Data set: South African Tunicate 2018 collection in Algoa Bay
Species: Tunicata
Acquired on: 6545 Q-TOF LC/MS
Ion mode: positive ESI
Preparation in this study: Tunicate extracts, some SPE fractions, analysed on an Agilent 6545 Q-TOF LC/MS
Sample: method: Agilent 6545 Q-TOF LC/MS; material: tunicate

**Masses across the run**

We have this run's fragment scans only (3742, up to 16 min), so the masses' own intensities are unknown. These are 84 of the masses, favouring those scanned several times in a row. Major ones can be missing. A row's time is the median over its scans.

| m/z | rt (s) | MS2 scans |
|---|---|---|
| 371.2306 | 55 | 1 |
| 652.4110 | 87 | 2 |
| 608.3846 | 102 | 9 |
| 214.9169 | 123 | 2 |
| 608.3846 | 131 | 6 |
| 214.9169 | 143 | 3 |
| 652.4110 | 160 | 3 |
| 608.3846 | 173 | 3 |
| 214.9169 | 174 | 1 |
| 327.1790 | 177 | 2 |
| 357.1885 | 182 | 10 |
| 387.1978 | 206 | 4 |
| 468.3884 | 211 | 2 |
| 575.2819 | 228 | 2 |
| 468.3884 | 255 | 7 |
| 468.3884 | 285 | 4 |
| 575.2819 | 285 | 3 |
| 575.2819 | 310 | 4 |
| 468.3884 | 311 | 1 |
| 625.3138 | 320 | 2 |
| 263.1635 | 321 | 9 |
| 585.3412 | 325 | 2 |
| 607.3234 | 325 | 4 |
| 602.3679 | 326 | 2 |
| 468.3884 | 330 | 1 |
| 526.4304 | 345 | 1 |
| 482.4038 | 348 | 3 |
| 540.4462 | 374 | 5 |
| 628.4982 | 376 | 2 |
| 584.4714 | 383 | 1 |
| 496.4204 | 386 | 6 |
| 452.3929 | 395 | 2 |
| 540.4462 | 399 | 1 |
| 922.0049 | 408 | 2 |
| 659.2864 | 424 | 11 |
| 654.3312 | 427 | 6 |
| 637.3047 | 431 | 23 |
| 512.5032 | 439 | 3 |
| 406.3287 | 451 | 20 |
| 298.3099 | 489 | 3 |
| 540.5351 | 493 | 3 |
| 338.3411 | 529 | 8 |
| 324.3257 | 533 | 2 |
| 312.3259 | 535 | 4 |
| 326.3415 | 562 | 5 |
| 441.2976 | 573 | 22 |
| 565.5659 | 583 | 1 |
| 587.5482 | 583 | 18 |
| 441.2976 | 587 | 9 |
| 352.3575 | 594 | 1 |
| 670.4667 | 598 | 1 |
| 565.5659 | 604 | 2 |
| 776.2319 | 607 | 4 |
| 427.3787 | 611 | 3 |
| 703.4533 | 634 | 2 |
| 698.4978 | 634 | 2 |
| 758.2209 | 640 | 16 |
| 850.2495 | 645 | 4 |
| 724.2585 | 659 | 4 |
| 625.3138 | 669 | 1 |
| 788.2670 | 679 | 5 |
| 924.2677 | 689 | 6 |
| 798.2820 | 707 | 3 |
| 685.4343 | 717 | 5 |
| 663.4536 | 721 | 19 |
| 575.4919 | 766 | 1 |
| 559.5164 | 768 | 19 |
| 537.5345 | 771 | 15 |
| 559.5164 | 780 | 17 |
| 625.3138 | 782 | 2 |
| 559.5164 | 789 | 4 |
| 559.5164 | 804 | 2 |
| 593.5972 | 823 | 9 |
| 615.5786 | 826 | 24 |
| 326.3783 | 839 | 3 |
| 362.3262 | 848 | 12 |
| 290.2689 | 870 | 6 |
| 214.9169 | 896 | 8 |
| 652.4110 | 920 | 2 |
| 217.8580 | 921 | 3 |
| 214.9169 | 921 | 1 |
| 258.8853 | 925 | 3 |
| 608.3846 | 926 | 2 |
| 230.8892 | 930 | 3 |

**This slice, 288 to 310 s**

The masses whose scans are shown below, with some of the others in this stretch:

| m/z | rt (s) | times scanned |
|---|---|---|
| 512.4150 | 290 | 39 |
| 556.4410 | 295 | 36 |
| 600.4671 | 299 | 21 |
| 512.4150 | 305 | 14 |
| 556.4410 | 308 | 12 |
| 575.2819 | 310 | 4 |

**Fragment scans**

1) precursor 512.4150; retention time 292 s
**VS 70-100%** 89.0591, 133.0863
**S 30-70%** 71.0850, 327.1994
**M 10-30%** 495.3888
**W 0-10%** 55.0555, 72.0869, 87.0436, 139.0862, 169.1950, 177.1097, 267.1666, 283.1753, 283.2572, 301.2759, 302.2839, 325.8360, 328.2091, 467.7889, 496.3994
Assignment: Ion C26H58NO8+, likely [M+NH4]+ of C26H54O8; structure open. Likely class: Organooxygen compounds.
Peaks:
- 71.0850: C5H11+
- 87.0436: C4H7O2+
- 89.0591: C4H9O2+
- 133.0863: C6H13O3+
- 169.1950: C12H25+
- 283.1753: C12H27O7+
- 327.1994: C14H31O8+ (loss of C12H27N)
- 495.3888: C26H55O8+ (loss of NH3)

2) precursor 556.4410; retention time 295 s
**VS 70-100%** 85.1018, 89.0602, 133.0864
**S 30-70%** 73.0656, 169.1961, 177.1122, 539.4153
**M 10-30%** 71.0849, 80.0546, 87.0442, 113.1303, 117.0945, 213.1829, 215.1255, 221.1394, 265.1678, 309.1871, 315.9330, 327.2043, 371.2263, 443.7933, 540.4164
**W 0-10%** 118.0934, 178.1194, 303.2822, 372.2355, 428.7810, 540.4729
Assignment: Ion C28H62NO9+, likely [M+NH4]+ of C28H58O9; structure open. Likely class: Organooxygen compounds.
Peaks:
- 71.0849: C5H11+
- 73.0656: C4H9O+
- 85.1018: C6H13+
- 87.0442: C4H7O2+
- 89.0602: C4H9O2+
- 133.0864: C6H13O3+
- 177.1122: C8H17O4+
- 221.1394: C10H21O5+
- 265.1678: C15H23NO3+•
- 371.2263: C16H35O9+ (loss of C12H27N)
- 539.4153: C28H59O9+ (loss of NH3)
Possible structures for C28H58O9 [M+NH4]+ (probability):
- 50% Octaethylene glycol monododecyl ether, CCCCCCCCCCCCOCCOCCOCCOCCOCCOCCOCCOCCO
- 50% none of these

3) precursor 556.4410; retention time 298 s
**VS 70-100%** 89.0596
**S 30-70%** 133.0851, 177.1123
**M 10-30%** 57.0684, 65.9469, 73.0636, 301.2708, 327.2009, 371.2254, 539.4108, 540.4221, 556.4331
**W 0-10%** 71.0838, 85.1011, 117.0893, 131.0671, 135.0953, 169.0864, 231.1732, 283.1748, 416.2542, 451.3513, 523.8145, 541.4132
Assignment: Ion C28H62NO9+, likely [M+NH4]+ of C28H58O9; structure open. Likely class: Organooxygen compounds.
Peaks:
- 85.1011: C6H13+
- 89.0596: C4H9O2+
- 133.0851: C6H13O3+
- 169.0864: C9H13O3+
- 177.1123: C8H17O4+
- 231.1732: C16H23O+
- 283.1748: C12H27O7+
- 327.2009: C14H31O8+
- 371.2254: C16H35O9+ (loss of C12H27N)
Possible structures for C28H58O9 [M+NH4]+ (probability):
- 50% Octaethylene glycol monododecyl ether, CCCCCCCCCCCCOCCOCCOCCOCCOCCOCCOCCOCCO
- 11% CCCCCCOCCOCCOCCOCCOCCOCCOCCOCCOCCCCCC
- 39% none of these

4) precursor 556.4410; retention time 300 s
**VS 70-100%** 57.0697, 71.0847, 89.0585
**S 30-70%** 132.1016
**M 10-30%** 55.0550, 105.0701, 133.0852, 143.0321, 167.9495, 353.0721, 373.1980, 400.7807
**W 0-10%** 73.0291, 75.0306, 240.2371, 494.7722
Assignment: Ion formula C28H62NO9+; adduct and structure open. Likely class: Organooxygen compounds.
Peaks:
- 55.0550: C4H7+
- 57.0697: C4H9+
- 71.0847: C5H11+
- 73.0291: C3H5O2+
- 105.0701: C8H9+
- 133.0852: C6H13O3+

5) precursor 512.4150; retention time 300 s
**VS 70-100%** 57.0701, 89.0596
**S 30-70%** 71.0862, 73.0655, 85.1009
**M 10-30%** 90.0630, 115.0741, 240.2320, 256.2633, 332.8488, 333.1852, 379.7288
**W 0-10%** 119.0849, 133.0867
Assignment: Ion formula C26H58NO8+; adduct and structure open. Likely class: Organooxygen compounds.
Peaks:
- 57.0701: C4H9+
- 71.0862: C5H11+
- 73.0655: C4H9O+
- 85.1009: C6H13+
- 89.0596: C4H9O2+
- 119.0849: C9H11+
- 133.0867: C6H13O3+
- 240.2320: C15H30NO+
- 256.2633: C16H34NO+

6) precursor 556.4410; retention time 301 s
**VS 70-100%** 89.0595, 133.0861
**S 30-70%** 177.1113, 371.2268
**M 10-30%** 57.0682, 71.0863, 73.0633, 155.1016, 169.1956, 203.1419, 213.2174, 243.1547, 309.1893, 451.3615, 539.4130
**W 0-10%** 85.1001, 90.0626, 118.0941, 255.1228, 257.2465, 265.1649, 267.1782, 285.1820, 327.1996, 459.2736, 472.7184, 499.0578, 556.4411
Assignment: Ion C28H62NO9+, likely [M+NH4]+ of C28H58O9; structure open. Likely class: Organooxygen compounds.
Peaks:
- 71.0863: C5H11+
- 85.1001: C6H13+
- 89.0595: C4H9O2+
- 133.0861: C6H13O3+
- 169.1956: C12H25+
- 177.1113: C8H17O4+
- 203.1419: C14H19O+
- 255.1228: C13H19O5+
- 257.2465: C16H33O2+
- 265.1649: C12H25O6+
- 327.1996: C14H31O8+
- 371.2268: C16H35O9+ (loss of C12H27N)
- 451.3615: C24H51O7+ (loss of C4H11NO2)
- 539.4130: C28H59O9+ (loss of NH3)
- 556.4411: C28H62NO9+ (precursor)
Possible structures for C28H58O9 [M+NH4]+ (probability):
- 50% Octaethylene glycol monododecyl ether, CCCCCCCCCCCCOCCOCCOCCOCCOCCOCCOCCOCCO
- 4% CCCCCCOCCOCCOCCOCCOCCOCCOCCOCCOCCCCCC
- 46% none of these

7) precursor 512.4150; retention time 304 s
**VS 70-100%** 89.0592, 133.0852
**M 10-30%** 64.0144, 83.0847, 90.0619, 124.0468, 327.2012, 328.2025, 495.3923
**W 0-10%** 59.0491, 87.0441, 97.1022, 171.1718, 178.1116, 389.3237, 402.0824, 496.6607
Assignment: Ion C26H58NO8+, likely [M+NH4]+ of C26H54O8; structure open. A better scan would help confirm this.
Peaks:
- 59.0491: C3H7O+
- 83.0847: C6H11+
- 87.0441: C4H7O2+
- 89.0592: C4H9O2+
- 133.0852: C6H13O3+
- 327.2012: C14H31O8+ (loss of C12H27N)
Possible structures for C26H54O8 [M+NH4]+ (probability):
- 35% Dodecylheptaglycol, CCCCCCCCCCCCOCCOCCOCCOCCOCCOCCOCCO
- 65% none of these

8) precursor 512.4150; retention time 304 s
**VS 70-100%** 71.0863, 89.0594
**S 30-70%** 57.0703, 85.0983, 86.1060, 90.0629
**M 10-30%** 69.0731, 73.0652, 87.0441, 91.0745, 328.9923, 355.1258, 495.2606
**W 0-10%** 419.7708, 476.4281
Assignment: Ion C26H58NO8+, likely [M+NH4]+ of C26H54O8; structure open. Likely class: Organooxygen compounds.
Peaks:
- 57.0703: C4H9+
- 71.0863: C5H11+
- 73.0652: C4H9O+
- 87.0441: C4H7O2+
- 89.0594: C4H9O2+
- 91.0745: C4H11O2+
Possible structures for C26H54O8 [M+NH4]+ (probability):
- 53% Dodecylheptaglycol, CCCCCCCCCCCCOCCOCCOCCOCCOCCOCCOCCO
- 47% none of these

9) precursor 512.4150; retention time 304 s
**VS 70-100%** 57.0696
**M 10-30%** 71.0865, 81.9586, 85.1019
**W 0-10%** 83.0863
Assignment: Tentative composition C26H58NO8+.
Peaks:
- 57.0696: C4H9+
- 83.0863: C6H11+
- 85.1019: C6H13+
Possible structures for C26H54O8 [M+NH4]+ (probability):
- 29% Dodecylheptaglycol, CCCCCCCCCCCCOCCOCCOCCOCCOCCOCCOCCO
- 71% none of these

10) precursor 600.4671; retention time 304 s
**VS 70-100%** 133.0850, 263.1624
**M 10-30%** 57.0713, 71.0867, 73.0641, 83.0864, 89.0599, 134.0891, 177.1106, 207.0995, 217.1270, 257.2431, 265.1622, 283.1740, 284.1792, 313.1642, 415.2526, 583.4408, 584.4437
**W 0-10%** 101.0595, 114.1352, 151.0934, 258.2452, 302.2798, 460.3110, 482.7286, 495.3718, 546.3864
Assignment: [M+NH4]+ of C30H62O10; a weak lead is Polidocanol, CCCCCCCCCCCCOCCOCCOCCOCCOCCOCCOCCOCCOCCO or something close to it.

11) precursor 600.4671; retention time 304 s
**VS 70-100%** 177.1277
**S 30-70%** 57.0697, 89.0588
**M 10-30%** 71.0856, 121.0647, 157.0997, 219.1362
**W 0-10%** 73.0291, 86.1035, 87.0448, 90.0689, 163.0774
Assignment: Tentative composition C30H66NO10+.
Peaks:
- 57.0697: C4H9+
- 71.0856: C5H11+
- 73.0291: C3H5O2+
- 87.0448: C4H7O2+
- 89.0588: C4H9O2+
- 121.0647: C8H9O+
- 177.1277: C12H17O+
Possible structures for C30H62O10 [M+NH4]+ (probability):
- 29% Polidocanol, CCCCCCCCCCCCOCCOCCOCCOCCOCCOCCOCCOCCOCCO
- 71% none of these

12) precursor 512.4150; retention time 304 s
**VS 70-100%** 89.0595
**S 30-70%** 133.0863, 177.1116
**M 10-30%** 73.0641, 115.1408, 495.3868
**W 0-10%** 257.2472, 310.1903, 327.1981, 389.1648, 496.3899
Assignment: [M+NH4]+ of C26H54O8; a weak lead is Dodecylheptaglycol, CCCCCCCCCCCCOCCOCCOCCOCCOCCOCCOCCO or something close to it. Likely class: Organooxygen compounds.
Peaks:
- 73.0641: C4H9O+
- 89.0595: C4H9O2+
- 133.0863: C6H13O3+
- 177.1116: C8H17O4+
- 257.2472: C16H33O2+
- 495.3868: C26H55O8+ (loss of NH3)

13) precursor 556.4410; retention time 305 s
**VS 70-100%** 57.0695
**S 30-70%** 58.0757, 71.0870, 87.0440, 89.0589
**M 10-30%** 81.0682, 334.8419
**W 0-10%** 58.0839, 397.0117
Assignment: Ion C28H62NO9+, likely [M+NH4]+ of C28H58O9; structure open. A better scan would help confirm this.
Peaks:
- 57.0695: C4H9+
- 87.0440: C4H7O2+
- 89.0589: C4H9O2+
Possible structures for C28H58O9 [M+NH4]+ (probability):
- 45% Octaethylene glycol monododecyl ether, CCCCCCCCCCCCOCCOCCOCCOCCOCCOCCOCCOCCO
- 3% CCCCCCOCCOCCOCCOCCOCCOCCOCCOCCOCCCCCC
- 52% none of these

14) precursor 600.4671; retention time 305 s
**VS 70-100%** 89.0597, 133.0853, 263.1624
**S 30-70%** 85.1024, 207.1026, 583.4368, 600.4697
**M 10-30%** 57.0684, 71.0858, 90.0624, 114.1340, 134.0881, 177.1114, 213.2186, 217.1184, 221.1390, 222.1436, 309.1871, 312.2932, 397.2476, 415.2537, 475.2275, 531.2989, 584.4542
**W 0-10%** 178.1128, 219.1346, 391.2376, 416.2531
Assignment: [M+NH4]+ of C30H62O10; a weak lead is Polidocanol, CCCCCCCCCCCCOCCOCCOCCOCCOCCOCCOCCOCCOCCO or something close to it.

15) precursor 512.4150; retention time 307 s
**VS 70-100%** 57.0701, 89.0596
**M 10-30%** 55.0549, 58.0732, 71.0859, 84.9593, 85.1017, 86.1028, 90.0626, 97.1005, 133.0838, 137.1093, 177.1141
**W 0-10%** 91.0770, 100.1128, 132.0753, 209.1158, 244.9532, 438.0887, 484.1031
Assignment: [M+NH4]+ of C26H54O8; a weak lead is Dodecylheptaglycol, CCCCCCCCCCCCOCCOCCOCCOCCOCCOCCOCCO or something close to it. Likely class: Organooxygen compounds.
Peaks:
- 55.0549: C4H7+
- 57.0701: C4H9+
- 71.0859: C5H11+
- 85.1017: C6H13+
- 89.0596: C4H9O2+
- 97.1005: C7H13+
- 177.1141: C11H15NO+•

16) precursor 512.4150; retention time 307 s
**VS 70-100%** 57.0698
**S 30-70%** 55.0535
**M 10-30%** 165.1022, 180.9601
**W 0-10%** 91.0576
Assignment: Ion C26H58NO8+, likely [M+NH4]+ of C26H54O8; structure open. A better scan would help confirm this.
Peaks:
- 55.0535: C4H7+
- 57.0698: C4H9+
Possible structures for C26H54O8 [M+NH4]+ (probability):
- 35% Dodecylheptaglycol, CCCCCCCCCCCCOCCOCCOCCOCCOCCOCCOCCO
- 65% none of these

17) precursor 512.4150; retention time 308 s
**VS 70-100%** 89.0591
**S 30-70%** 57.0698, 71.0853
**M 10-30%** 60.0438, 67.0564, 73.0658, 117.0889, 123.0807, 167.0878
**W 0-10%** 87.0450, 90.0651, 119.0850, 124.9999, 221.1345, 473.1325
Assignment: Ion C26H58NO8+, likely [M+NH4]+ of C26H54O8; structure open.
Peaks:
- 57.0698: C4H9+
- 71.0853: C5H11+
- 89.0591: C4H9O2+
- 119.0850: C9H11+
- 123.0807: C8H11O+
Possible structures for C26H54O8 [M+NH4]+ (probability):
- 46% Dodecylheptaglycol, CCCCCCCCCCCCOCCOCCOCCOCCOCCOCCOCCO
- 3% CCCCCCCCOCCOCCOCCOCCOCCOCCOCCOCCCC
- 51% none of these

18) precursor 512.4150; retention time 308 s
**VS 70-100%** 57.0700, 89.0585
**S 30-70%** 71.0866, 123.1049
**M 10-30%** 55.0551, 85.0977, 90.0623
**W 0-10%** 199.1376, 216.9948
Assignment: Ion formula C26H58NO8+; adduct and structure open. A better scan would help confirm this.

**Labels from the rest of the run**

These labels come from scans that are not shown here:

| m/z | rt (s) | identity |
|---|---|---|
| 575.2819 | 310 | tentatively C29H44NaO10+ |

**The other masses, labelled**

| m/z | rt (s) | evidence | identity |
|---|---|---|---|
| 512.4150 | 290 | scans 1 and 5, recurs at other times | probably C26H54O8 [M+NH4]+ (perhaps background, or a peak's tail) |
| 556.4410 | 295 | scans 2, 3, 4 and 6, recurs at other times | probably C28H58O9 [M+NH4]+ (perhaps background, or a peak's tail) |
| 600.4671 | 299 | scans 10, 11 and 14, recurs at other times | tentatively Polidocanol or an isomer, C30H62O10 [M+NH4]+, usually a lab contaminant (perhaps background, or a peak's tail) |
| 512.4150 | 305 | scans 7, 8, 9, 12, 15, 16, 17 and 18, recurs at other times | tentatively Dodecylheptaglycol or an isomer, C26H54O8 [M+NH4]+, usually a lab contaminant (perhaps background, or a peak's tail) |
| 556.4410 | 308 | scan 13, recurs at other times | probably C28H58O9 [M+NH4]+ (perhaps background, or a peak's tail) |